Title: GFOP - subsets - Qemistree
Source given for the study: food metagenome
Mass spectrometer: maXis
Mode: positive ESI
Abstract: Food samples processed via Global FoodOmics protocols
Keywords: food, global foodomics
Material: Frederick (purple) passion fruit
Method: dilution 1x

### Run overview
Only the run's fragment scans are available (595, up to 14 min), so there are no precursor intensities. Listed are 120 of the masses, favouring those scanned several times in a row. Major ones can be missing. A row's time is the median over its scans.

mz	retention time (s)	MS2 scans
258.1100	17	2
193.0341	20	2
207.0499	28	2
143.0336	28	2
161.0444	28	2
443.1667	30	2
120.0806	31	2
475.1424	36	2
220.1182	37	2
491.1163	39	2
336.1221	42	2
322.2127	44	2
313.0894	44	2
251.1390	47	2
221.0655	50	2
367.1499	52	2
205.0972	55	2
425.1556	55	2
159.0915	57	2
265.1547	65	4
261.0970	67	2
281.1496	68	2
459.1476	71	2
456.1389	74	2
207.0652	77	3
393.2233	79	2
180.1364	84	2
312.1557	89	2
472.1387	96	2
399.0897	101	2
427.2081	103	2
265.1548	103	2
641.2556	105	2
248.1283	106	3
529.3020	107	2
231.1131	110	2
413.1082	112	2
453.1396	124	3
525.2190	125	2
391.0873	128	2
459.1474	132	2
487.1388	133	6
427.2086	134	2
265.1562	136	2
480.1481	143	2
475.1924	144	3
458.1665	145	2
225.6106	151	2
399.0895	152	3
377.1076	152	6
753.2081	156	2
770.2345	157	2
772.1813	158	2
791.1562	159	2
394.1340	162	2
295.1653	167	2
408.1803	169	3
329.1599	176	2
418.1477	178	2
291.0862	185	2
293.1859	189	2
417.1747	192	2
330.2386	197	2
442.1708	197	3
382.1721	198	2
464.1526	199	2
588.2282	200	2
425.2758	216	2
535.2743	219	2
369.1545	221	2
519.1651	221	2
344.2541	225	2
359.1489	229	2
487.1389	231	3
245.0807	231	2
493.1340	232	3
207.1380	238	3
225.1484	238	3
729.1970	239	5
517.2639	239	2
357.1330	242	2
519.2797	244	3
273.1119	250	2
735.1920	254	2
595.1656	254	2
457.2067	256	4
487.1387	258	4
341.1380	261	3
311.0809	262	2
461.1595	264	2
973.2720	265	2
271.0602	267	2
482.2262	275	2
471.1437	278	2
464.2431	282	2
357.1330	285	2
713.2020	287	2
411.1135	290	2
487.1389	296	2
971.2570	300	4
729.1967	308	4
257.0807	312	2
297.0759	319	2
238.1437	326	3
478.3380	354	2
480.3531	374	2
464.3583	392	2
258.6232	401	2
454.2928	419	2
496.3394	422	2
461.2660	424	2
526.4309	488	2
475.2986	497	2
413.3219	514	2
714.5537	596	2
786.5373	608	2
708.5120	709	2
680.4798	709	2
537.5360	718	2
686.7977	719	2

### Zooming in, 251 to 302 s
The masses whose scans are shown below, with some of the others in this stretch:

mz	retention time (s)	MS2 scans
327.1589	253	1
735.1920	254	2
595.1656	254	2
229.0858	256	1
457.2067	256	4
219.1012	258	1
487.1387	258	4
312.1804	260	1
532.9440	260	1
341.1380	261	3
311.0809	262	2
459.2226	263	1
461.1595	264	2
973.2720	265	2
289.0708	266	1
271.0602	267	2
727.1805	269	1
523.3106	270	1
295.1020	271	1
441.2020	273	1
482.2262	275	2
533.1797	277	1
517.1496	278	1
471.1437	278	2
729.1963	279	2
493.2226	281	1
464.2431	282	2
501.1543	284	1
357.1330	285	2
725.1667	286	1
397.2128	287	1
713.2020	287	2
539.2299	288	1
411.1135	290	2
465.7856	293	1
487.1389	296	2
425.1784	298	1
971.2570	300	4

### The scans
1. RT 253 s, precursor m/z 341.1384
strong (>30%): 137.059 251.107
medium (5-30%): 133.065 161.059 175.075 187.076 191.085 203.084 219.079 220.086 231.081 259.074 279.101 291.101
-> Composition C20H21O5+; not identified further.
Annotated peaks: 133.065: C9H9O+ | 137.059: C8H9O2+ | 161.059: C10H9O2+ | 175.075: C11H11O2+ | 191.085: C15H11+ | 203.084: C16H11+ | 219.079: C16H11O+ | 231.081: C17H11O+ | 251.107: C17H15O2+ | 259.074: C18H11O2+ | 279.101: C18H15O3+ | 291.101: C19H15O3+

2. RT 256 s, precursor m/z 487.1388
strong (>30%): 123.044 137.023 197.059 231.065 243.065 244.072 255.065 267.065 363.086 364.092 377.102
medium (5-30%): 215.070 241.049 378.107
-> Composition C28H23O8+; not identified further.
Annotated peaks: 123.044: C7H7O2+ | 137.023: C7H5O3+ | 197.059: C13H9O2+ | 215.070: C13H11O3+ | 231.065: C13H11O4+ | 241.049: C14H9O4+ | 243.065: C14H11O4+ | 244.072: C14H12O4+• | 255.065: C15H11O4+ | 267.065: C16H11O4+ | 363.086: C21H15O6+ | 377.102: C22H17O6+

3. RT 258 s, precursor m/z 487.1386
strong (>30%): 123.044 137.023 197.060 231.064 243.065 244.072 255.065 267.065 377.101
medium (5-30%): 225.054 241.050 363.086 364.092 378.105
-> Composition C28H23O8+; not identified further.
Annotated peaks: 123.044: C7H7O2+ | 137.023: C7H5O3+ | 197.060: C13H9O2+ | 225.054: C14H9O3+ | 231.064: C13H11O4+ | 241.050: C14H9O4+ | 243.065: C14H11O4+ | 244.072: C14H12O4+• | 255.065: C15H11O4+ | 267.065: C16H11O4+ | 363.086: C21H15O6+ | 377.101: C22H17O6+

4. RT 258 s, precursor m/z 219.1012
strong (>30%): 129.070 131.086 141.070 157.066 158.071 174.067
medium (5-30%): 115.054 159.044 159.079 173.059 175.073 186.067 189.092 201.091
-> Composition C13H15O3+; not identified further.
Annotated peaks: 115.054: C9H7+ | 129.070: C10H9+ | 131.086: C10H11+ | 141.070: C11H9+ | 159.044: C10H7O2+ | 173.059: C11H9O2+ | 174.067: C11H10O2+• | 186.067: C12H10O2+• | 189.092: C12H13O2+ | 201.091: C13H13O2+

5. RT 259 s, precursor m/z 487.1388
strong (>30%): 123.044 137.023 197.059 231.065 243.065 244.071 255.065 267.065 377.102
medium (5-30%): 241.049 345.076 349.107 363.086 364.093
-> Composition C28H23O8+; not identified further.
Annotated peaks: 123.044: C7H7O2+ | 137.023: C7H5O3+ | 197.059: C13H9O2+ | 231.065: C13H11O4+ | 241.049: C14H9O4+ | 243.065: C14H11O4+ | 255.065: C15H11O4+ | 267.065: C16H11O4+ | 345.076: C21H13O5+ | 349.107: C21H17O5+ | 363.086: C21H15O6+ | 364.093: C21H16O6+• | 377.102: C22H17O6+

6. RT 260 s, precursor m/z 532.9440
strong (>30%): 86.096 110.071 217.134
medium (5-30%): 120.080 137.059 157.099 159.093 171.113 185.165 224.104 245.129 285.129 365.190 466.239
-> By mass alone: 171.113 C8H15N2O2+, 110.071 C5H8N3+, 86.096 C5H12N+. Possible markers: 110.071 (histidine immonium), 86.096 (leucine or isoleucine immonium).

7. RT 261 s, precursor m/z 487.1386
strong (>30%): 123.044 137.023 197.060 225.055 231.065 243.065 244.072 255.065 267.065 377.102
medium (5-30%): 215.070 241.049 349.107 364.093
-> Composition C28H23O8+; not identified further.
Annotated peaks: 123.044: C7H7O2+ | 137.023: C7H5O3+ | 197.060: C13H9O2+ | 215.070: C13H11O3+ | 225.055: C14H9O3+ | 231.065: C13H11O4+ | 241.049: C14H9O4+ | 243.065: C14H11O4+ | 244.072: C14H12O4+• | 255.065: C15H11O4+ | 267.065: C16H11O4+ | 349.107: C21H17O5+ | 364.093: C21H16O6+• | 377.102: C22H17O6+

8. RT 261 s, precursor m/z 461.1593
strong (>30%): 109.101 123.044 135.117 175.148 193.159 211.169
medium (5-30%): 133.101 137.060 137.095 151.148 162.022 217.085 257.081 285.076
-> C27H25O7+; most likely C27H24O7 as [M+H]+. No structure assigned. This scan alone may not settle the call.
Annotated peaks: 109.101: C8H13+ | 123.044: C7H7O2+ | 133.101: C10H13+ | 135.117: C10H15+ | 137.060: C8H9O2+ | 137.095: C9H13O+ | 217.085: C13H13O3+ | 257.081: C15H13O4+ | 285.076: C16H13O5+

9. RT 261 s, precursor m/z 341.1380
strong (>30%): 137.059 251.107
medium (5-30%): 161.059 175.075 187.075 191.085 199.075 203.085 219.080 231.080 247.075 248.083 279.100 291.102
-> Composition C20H21O5+; not identified further.
Annotated peaks: 137.059: C8H9O2+ | 161.059: C10H9O2+ | 175.075: C11H11O2+ | 187.075: C12H11O2+ | 191.085: C15H11+ | 199.075: C13H11O2+ | 203.085: C16H11+ | 219.080: C16H11O+ | 231.080: C17H11O+ | 247.075: C17H11O2+ | 248.083: C17H12O2+• | 251.107: C17H15O2+ | 279.100: C18H15O3+ | 291.102: C19H15O3+

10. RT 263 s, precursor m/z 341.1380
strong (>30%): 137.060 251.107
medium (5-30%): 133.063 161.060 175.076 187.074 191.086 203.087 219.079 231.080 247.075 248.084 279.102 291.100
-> Composition C20H21O5+; not identified further.
Annotated peaks: 137.060: C8H9O2+ | 161.060: C10H9O2+ | 175.076: C11H11O2+ | 191.086: C15H11+ | 231.080: C17H11O+ | 247.075: C17H11O2+ | 251.107: C17H15O2+
Possible structures for C20H22O6 [M+H-H2O]+ (probability): 8% Dehydrodiconiferyl alcohol, COc1cc(C2Oc3c(OC)cc(C=CCO)cc3C2CO)ccc1O | 3% COc1cc(C2Oc3cc(C=CCO)cc(OC)c3C2CO)ccc1O | 89% other

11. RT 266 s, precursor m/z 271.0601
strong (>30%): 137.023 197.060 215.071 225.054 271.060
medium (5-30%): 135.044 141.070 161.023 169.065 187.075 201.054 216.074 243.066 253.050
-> Composition C15H11O5+; not identified further.
Annotated peaks: 135.044: C8H7O2+ | 137.023: C7H5O3+ | 141.070: C11H9+ | 161.023: C9H5O3+ | 169.065: C12H9O+ | 187.075: C12H11O2+ | 197.060: C13H9O2+ | 201.054: C12H9O3+ | 215.071: C13H11O3+ | 225.054: C14H9O3+ | 253.050: C15H9O4+ | 271.060: precursor

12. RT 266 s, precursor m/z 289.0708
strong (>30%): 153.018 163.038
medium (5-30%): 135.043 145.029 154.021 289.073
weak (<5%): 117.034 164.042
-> Level 2: Eriodictyol | C15H12O6 | [M+H]+ | O=C1CC(c2ccc(O)c(O)c2)Oc2cc(O)cc(O)c21 Ambiguous: O=C1c2cc(O)cc(O)c2OCC1c1ccc(O)c(O)c1 fits too.
Annotated peaks: 117.034: C8H5O+ | 135.043: C8H7O2+ | 145.029: C9H5O2+ | 153.018: C7H5O4+ | 163.038: C9H7O3+ | 289.073: precursor

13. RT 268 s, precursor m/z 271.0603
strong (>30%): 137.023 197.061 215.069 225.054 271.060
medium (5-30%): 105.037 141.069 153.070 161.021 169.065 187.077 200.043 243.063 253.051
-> Composition C15H11O5+; not identified further.
Annotated peaks: 137.023: C7H5O3+ | 141.069: C11H9+ | 153.070: C12H9+ | 169.065: C12H9O+ | 215.069: C13H11O3+ | 225.054: C14H9O3+ | 271.060: precursor

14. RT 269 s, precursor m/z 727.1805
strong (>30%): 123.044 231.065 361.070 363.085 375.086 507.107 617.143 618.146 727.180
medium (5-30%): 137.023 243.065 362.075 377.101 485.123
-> Tentative composition C42H31O12+.
Annotated peaks: 123.044: C7H7O2+ | 137.023: C7H5O3+ | 231.065: C13H11O4+ | 243.065: C14H11O4+ | 361.070: C21H13O6+ | 363.085: C21H15O6+ | 375.086: C22H15O6+ | 377.101: C22H17O6+ | 485.123: C28H21O8+ | 507.107: C30H19O8+ | 617.143: C36H25O10+ | 727.180: precursor

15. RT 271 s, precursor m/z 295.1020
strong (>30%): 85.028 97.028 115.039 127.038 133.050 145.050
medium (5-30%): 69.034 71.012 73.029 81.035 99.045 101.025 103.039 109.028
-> Composition C11H19O9+; not identified further.
Annotated peaks: 85.028: C4H5O2+ | 97.028: C5H5O2+ | 99.045: C5H7O2+ | 103.039: C4H7O3+ | 109.028: C6H5O2+ | 115.039: C5H7O3+ | 127.038: C6H7O3+ | 133.050: C5H9O4+ | 145.050: C6H9O4+

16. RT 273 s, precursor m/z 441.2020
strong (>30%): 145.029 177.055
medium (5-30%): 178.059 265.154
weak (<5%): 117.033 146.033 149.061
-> C24H28N2O6, seen as [M+H]+; assigned to Diferuloyl putrescine, COc1cc(C=CC(=O)NCCCCNC(=O)C=Cc2ccc(O)c(OC)c2)ccc1O.
Annotated peaks: 145.029: C9H5O2+ | 149.061: C9H9O2+ (*C=Cc1ccc(O)c(OC)c1) | 177.055: C10H9O3+ feruloyl acylium | 265.154: C14H21N2O3+ (*NCCCCNC(=O)C=Cc1ccc(O)c(OC)c1)
Possible structures for C24H28N2O6 [M+H]+ (probability): 93% Diferuloyl putrescine, COc1cc(C=CC(=O)NCCCCNC(=O)C=Cc2ccc(O)c(OC)c2)ccc1O | 7% other

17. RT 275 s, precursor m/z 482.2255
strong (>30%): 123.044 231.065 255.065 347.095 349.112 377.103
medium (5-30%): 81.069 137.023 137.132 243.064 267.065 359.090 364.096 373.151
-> By mass alone: 137.132 C10H17+, 137.023 C7H5O3+, 123.044 C7H7O2+, 81.069 C6H9+.

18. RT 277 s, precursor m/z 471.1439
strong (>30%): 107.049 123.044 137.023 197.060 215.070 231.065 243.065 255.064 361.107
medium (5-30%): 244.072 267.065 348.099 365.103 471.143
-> C28H23O7+; most likely C28H22O7 as [M+H]+. No structure assigned.
Annotated peaks: 107.049: C7H7O+ | 123.044: C7H7O2+ | 137.023: C7H5O3+ | 197.060: C13H9O2+ | 215.070: C13H11O3+ | 231.065: C13H11O4+ | 243.065: C14H11O4+ | 244.072: C14H12O4+• | 255.064: C15H11O4+ | 267.065: C16H11O4+ | 348.099: C21H16O5+• | 361.107: C22H17O5+ | 471.143: precursor
Possible structures for C28H22O7 [M+H]+ (probability): 15% Scirpusin a, Oc1ccc(C=Cc2cc(O)cc3c2C(c2cc(O)cc(O)c2)C(c2ccc(O)c(O)c2)O3)cc1 | 85% other

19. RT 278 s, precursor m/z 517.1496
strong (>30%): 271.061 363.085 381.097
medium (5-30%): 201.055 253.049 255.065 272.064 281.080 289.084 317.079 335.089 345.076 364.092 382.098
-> Tentative composition C29H25O9+.
Annotated peaks: 201.055: C12H9O3+ | 253.049: C15H9O4+ | 255.065: C15H11O4+ | 271.061: C15H11O5+ | 281.080: C17H13O4+ | 345.076: C21H13O5+ | 363.085: C21H15O6+ | 381.097: C21H17O7+
Possible structures for C29H24O9 [M+H]+ (probability): 15% Oc1ccc(C2Oc3cc(O)c4c(c3CC2O)OC(c2ccc(O)cc2O)C4c2cc(O)cc(O)c2)cc1 | 8% Oc1ccc(C2Oc3cc(O)c4c(c3CC2O)OC(c2ccc(O)c(O)c2)C4c2cc(O)cc(O)c2)cc1 | 77% other

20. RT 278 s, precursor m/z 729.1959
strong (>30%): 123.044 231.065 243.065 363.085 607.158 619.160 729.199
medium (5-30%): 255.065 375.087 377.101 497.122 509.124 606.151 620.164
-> C42H33O12+; most likely C42H32O12 as [M+H]+. No structure assigned.
Annotated peaks: 123.044: C7H7O2+ | 231.065: C13H11O4+ | 243.065: C14H11O4+ | 255.065: C15H11O4+ | 363.085: C21H15O6+ | 377.101: C22H17O6+ | 497.122: C29H21O8+ | 509.124: C30H21O8+ | 606.151: C35H26O10+• | 607.158: C35H27O10+ | 619.160: C36H27O10+ | 729.199: precursor

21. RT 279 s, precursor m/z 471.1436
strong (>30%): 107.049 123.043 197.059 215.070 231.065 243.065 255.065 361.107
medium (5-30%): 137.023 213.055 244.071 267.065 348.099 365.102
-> C28H23O7+; most likely C28H22O7 as [M+H]+. No structure assigned.
Annotated peaks: 107.049: C7H7O+ | 123.043: C7H7O2+ | 137.023: C7H5O3+ | 197.059: C13H9O2+ | 213.055: C13H9O3+ | 215.070: C13H11O3+ | 231.065: C13H11O4+ | 243.065: C14H11O4+ | 255.065: C15H11O4+ | 267.065: C16H11O4+ | 348.099: C21H16O5+• | 361.107: C22H17O5+ | 365.102: C21H17O6+
Possible structures for C28H22O7 [M+H]+ (probability): 15% Scirpusin a, Oc1ccc(C=Cc2cc(O)cc3c2C(c2cc(O)cc(O)c2)C(c2ccc(O)c(O)c2)O3)cc1 | 85% other

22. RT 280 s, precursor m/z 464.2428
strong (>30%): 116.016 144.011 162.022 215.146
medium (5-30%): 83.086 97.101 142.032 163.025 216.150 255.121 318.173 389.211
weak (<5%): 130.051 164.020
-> Neutral losses: C2H5NO2 to 389.211. By mass alone: 97.101 C7H13+, 83.086 C6H11+.

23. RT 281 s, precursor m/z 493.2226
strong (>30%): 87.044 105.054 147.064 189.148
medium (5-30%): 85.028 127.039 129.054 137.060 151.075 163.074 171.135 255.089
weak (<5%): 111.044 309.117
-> By mass alone: 137.060 C8H9O2+, 129.054 C6H9O3+, 127.039 C6H7O3+, 105.054 C4H9O3+, 87.044 C4H7O2+, 85.028 C4H5O2+.

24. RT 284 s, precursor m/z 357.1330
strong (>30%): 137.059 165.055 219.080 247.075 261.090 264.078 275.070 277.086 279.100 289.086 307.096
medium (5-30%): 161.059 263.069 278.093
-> Tentatively Balanophonin, COc1cc(C2Oc3c(OC)cc(C=CC=O)cc3C2CO)ccc1O or a related isomer (C20H20O6, [M+H]+).
Annotated peaks: 137.059: C8H9O2+ | 161.059: C10H9O2+ | 165.055: C9H9O3+ | 219.080: C16H11O+ | 247.075: C17H11O2+ | 261.090: C18H13O2+ | 264.078: C17H12O3+• | 275.070: C18H11O3+ | 277.086: C18H13O3+ | 278.093: C18H14O3+• | 279.100: C18H15O3+ | 289.086: C19H13O3+ | 307.096: C19H15O4+
Possible structures for C20H20O6 [M+H]+ (probability): 41% Balanophonin, COc1cc(C2Oc3c(OC)cc(C=CC=O)cc3C2CO)ccc1O | 4% COc1cc2c(cc1O)-c1c(OC)cc(C=CC=O)cc1C(CO)C2O | 55% other

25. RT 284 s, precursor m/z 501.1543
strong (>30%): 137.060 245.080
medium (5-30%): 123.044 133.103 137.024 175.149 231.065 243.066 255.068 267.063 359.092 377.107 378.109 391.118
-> C29H25O8+; most likely C29H24O8 as [M+H]+. No structure assigned.
Annotated peaks: 123.044: C7H7O2+ | 137.024: C7H5O3+ | 137.060: C8H9O2+ | 231.065: C13H11O4+ | 243.066: C14H11O4+ | 245.080: C14H13O4+ | 359.092: C22H15O5+ | 378.109: C22H18O6+•

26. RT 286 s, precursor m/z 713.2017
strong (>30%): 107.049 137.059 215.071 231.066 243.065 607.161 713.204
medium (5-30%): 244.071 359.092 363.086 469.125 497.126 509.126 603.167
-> C42H33O11+; most likely C42H32O11 as [M+H]+. No structure assigned.
Annotated peaks: 107.049: C7H7O+ | 137.059: C8H9O2+ | 231.066: C13H11O4+ | 243.065: C14H11O4+ | 359.092: C22H15O5+ | 363.086: C21H15O6+ | 607.161: C35H27O10+ | 713.204: precursor
Possible structures for C42H32O11 [M+H]+ (probability): 13% Oc1ccc(C=Cc2c3c(cc4c2C(c2cc(O)cc(O)c2)C(c2ccc(O)c(O)c2)O4)OC(c2ccc(O)c(O)c2)C3c2cc(O)cc(O)c2)cc1 | 87% other

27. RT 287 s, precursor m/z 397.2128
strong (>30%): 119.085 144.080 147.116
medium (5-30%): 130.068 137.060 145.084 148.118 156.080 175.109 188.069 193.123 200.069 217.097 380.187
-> Neutral losses: NH3 to 380.187. By mass alone: 147.116 C11H15+, 144.080 C10H10N+, 119.085 C9H11+.

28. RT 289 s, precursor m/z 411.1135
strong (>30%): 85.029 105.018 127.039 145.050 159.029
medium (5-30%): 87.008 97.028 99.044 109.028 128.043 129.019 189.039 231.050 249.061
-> Tentative composition C15H23O13+.
Annotated peaks: 85.029: C4H5O2+ | 87.008: C3H3O3+ | 97.028: C5H5O2+ | 99.044: C5H7O2+ | 105.018: C3H5O4+ | 109.028: C6H5O2+ | 127.039: C6H7O3+ | 129.019: C5H5O4+ | 145.050: C6H9O4+ | 159.029: C6H7O5+ | 189.039: C7H9O6+ | 231.050: C9H11O7+ | 249.061: C9H13O8+
Possible structures for C15H24O14 [M+H-H2O]+ (probability): 11% O=C(O)CC(=O)OCC1OC(OC2C(CO)OC(O)C(O)C2O)C(O)C(O)C1O (in silico) | 6% O=C(O)CC(=O)OCC1OC(OCC2OC(O)C(O)C(O)C2O)C(O)C(O)C1O (in silico) | 83% other

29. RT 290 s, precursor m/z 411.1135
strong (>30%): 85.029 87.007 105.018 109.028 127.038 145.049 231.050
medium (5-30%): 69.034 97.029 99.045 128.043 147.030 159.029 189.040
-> Tentative composition C15H23O13+.
Annotated peaks: 69.034: C4H5O+ | 85.029: C4H5O2+ | 87.007: C3H3O3+ | 97.029: C5H5O2+ | 99.045: C5H7O2+ | 105.018: C3H5O4+ | 109.028: C6H5O2+ | 127.038: C6H7O3+ | 145.049: C6H9O4+ | 159.029: C6H7O5+ | 189.040: C7H9O6+ | 231.050: C9H11O7+
Possible structures for C15H24O14 [M+H-H2O]+ (probability): 11% O=C(O)CC(=O)OCC1OC(OC2C(CO)OC(O)C(O)C2O)C(O)C(O)C1O (in silico) | 6% O=C(O)CC(=O)OCC1OC(OCC2OC(O)C(O)C(O)C2O)C(O)C(O)C1O (in silico) | 83% other

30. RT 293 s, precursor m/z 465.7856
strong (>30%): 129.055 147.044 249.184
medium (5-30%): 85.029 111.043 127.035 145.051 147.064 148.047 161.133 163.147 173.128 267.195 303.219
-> By mass alone: 173.128 C8H17N2O2+, 163.147 C12H19+, 129.055 C6H9O3+, 85.029 C4H5O2+.

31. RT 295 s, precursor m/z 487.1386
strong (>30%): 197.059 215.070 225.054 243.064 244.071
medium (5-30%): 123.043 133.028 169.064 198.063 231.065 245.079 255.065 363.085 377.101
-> Tentatively cassigarol E, Oc1cc(O)cc(C=Cc2ccc3c(c2)OC(c2ccc(O)c(O)c2)C(c2cc(O)cc(O)c2)O3)c1 or a related isomer (C28H22O8, [M+H]+).
Annotated peaks: 123.043: C7H7O2+ | 133.028: C8H5O2+ | 169.064: C12H9O+ | 197.059: C13H9O2+ | 215.070: C13H11O3+ | 225.054: C14H9O3+ | 231.065: C13H11O4+ | 243.064: C14H11O4+ | 255.065: C15H11O4+ | 363.085: C21H15O6+ | 377.101: C22H17O6+
Possible structures for C28H22O8 [M+H]+ (probability): 20% cassigarol E, Oc1cc(O)cc(C=Cc2ccc3c(c2)OC(c2ccc(O)c(O)c2)C(c2cc(O)cc(O)c2)O3)c1 | 10% Maackin, Oc1cc(O)cc(C=Cc2ccc3c(c2)OC(c2cc(O)cc(O)c2)C(c2ccc(O)c(O)c2)O3)c1 | 70% other

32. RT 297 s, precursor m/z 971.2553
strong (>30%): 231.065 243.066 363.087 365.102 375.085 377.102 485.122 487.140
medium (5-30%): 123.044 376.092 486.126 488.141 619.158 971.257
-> By mass alone: 123.044 C7H7O2+.

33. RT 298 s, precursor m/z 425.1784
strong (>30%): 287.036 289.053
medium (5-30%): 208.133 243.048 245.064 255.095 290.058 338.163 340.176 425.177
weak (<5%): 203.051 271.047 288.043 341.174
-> C19H30NaO9+; most likely C19H30O9 as [M+Na]+. No structure assigned. This scan alone may not settle the call.
Annotated peaks: 287.036: C9H12NaO9+ | 289.053: C9H14NaO9+ | 425.177: precursor
Possible structures for C19H30O9 [M+Na]+ (probability): 25% C=CC(C)(CCC=C(C)C)OC1OC(COC(=O)CC(=O)O)C(O)C(O)C1O | 16% CC(C)=CCCC(C)=CCOC1OC(COC(=O)CC(=O)O)C(O)C(O)C1O | 59% other

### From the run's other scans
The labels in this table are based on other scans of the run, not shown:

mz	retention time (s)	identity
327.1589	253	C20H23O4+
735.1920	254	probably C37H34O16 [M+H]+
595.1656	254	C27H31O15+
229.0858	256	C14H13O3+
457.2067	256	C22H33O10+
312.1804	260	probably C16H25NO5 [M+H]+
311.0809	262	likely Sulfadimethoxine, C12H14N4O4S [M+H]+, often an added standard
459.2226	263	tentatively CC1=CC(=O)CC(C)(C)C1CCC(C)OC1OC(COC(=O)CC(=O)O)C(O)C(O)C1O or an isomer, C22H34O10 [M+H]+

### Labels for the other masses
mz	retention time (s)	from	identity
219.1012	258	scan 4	C13H15O3+
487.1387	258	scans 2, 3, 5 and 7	C28H23O8+
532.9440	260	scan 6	unknown
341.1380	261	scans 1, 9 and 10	C20H21O5+
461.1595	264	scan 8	probably C27H24O7 [M+H]+
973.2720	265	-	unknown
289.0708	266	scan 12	putatively Eriodictyol or an isomer, C15H12O6 [M+H]+
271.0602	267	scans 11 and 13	C15H11O5+
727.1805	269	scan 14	tentatively C42H31O12+
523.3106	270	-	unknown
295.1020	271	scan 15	C11H19O9+
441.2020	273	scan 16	Diferuloyl putrescine, C24H28N2O6 [M+H]+
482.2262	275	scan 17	unknown
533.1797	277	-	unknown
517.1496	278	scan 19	tentatively C29H25O9+
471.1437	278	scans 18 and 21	probably C28H22O7 [M+H]+
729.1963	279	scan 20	probably C42H32O12 [M+H]+
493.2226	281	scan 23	unknown
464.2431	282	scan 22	unknown
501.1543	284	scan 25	probably C29H24O8 [M+H]+
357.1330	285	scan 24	tentatively Balanophonin or an isomer, C20H20O6 [M+H]+
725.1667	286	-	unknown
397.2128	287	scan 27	unknown
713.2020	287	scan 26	probably C42H32O11 [M+H]+
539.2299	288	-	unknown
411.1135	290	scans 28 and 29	tentatively C15H23O13+
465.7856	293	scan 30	unknown
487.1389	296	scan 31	tentatively cassigarol E or an isomer, C28H22O8 [M+H]+
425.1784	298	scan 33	probably C19H30O9 [M+Na]+
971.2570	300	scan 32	unknown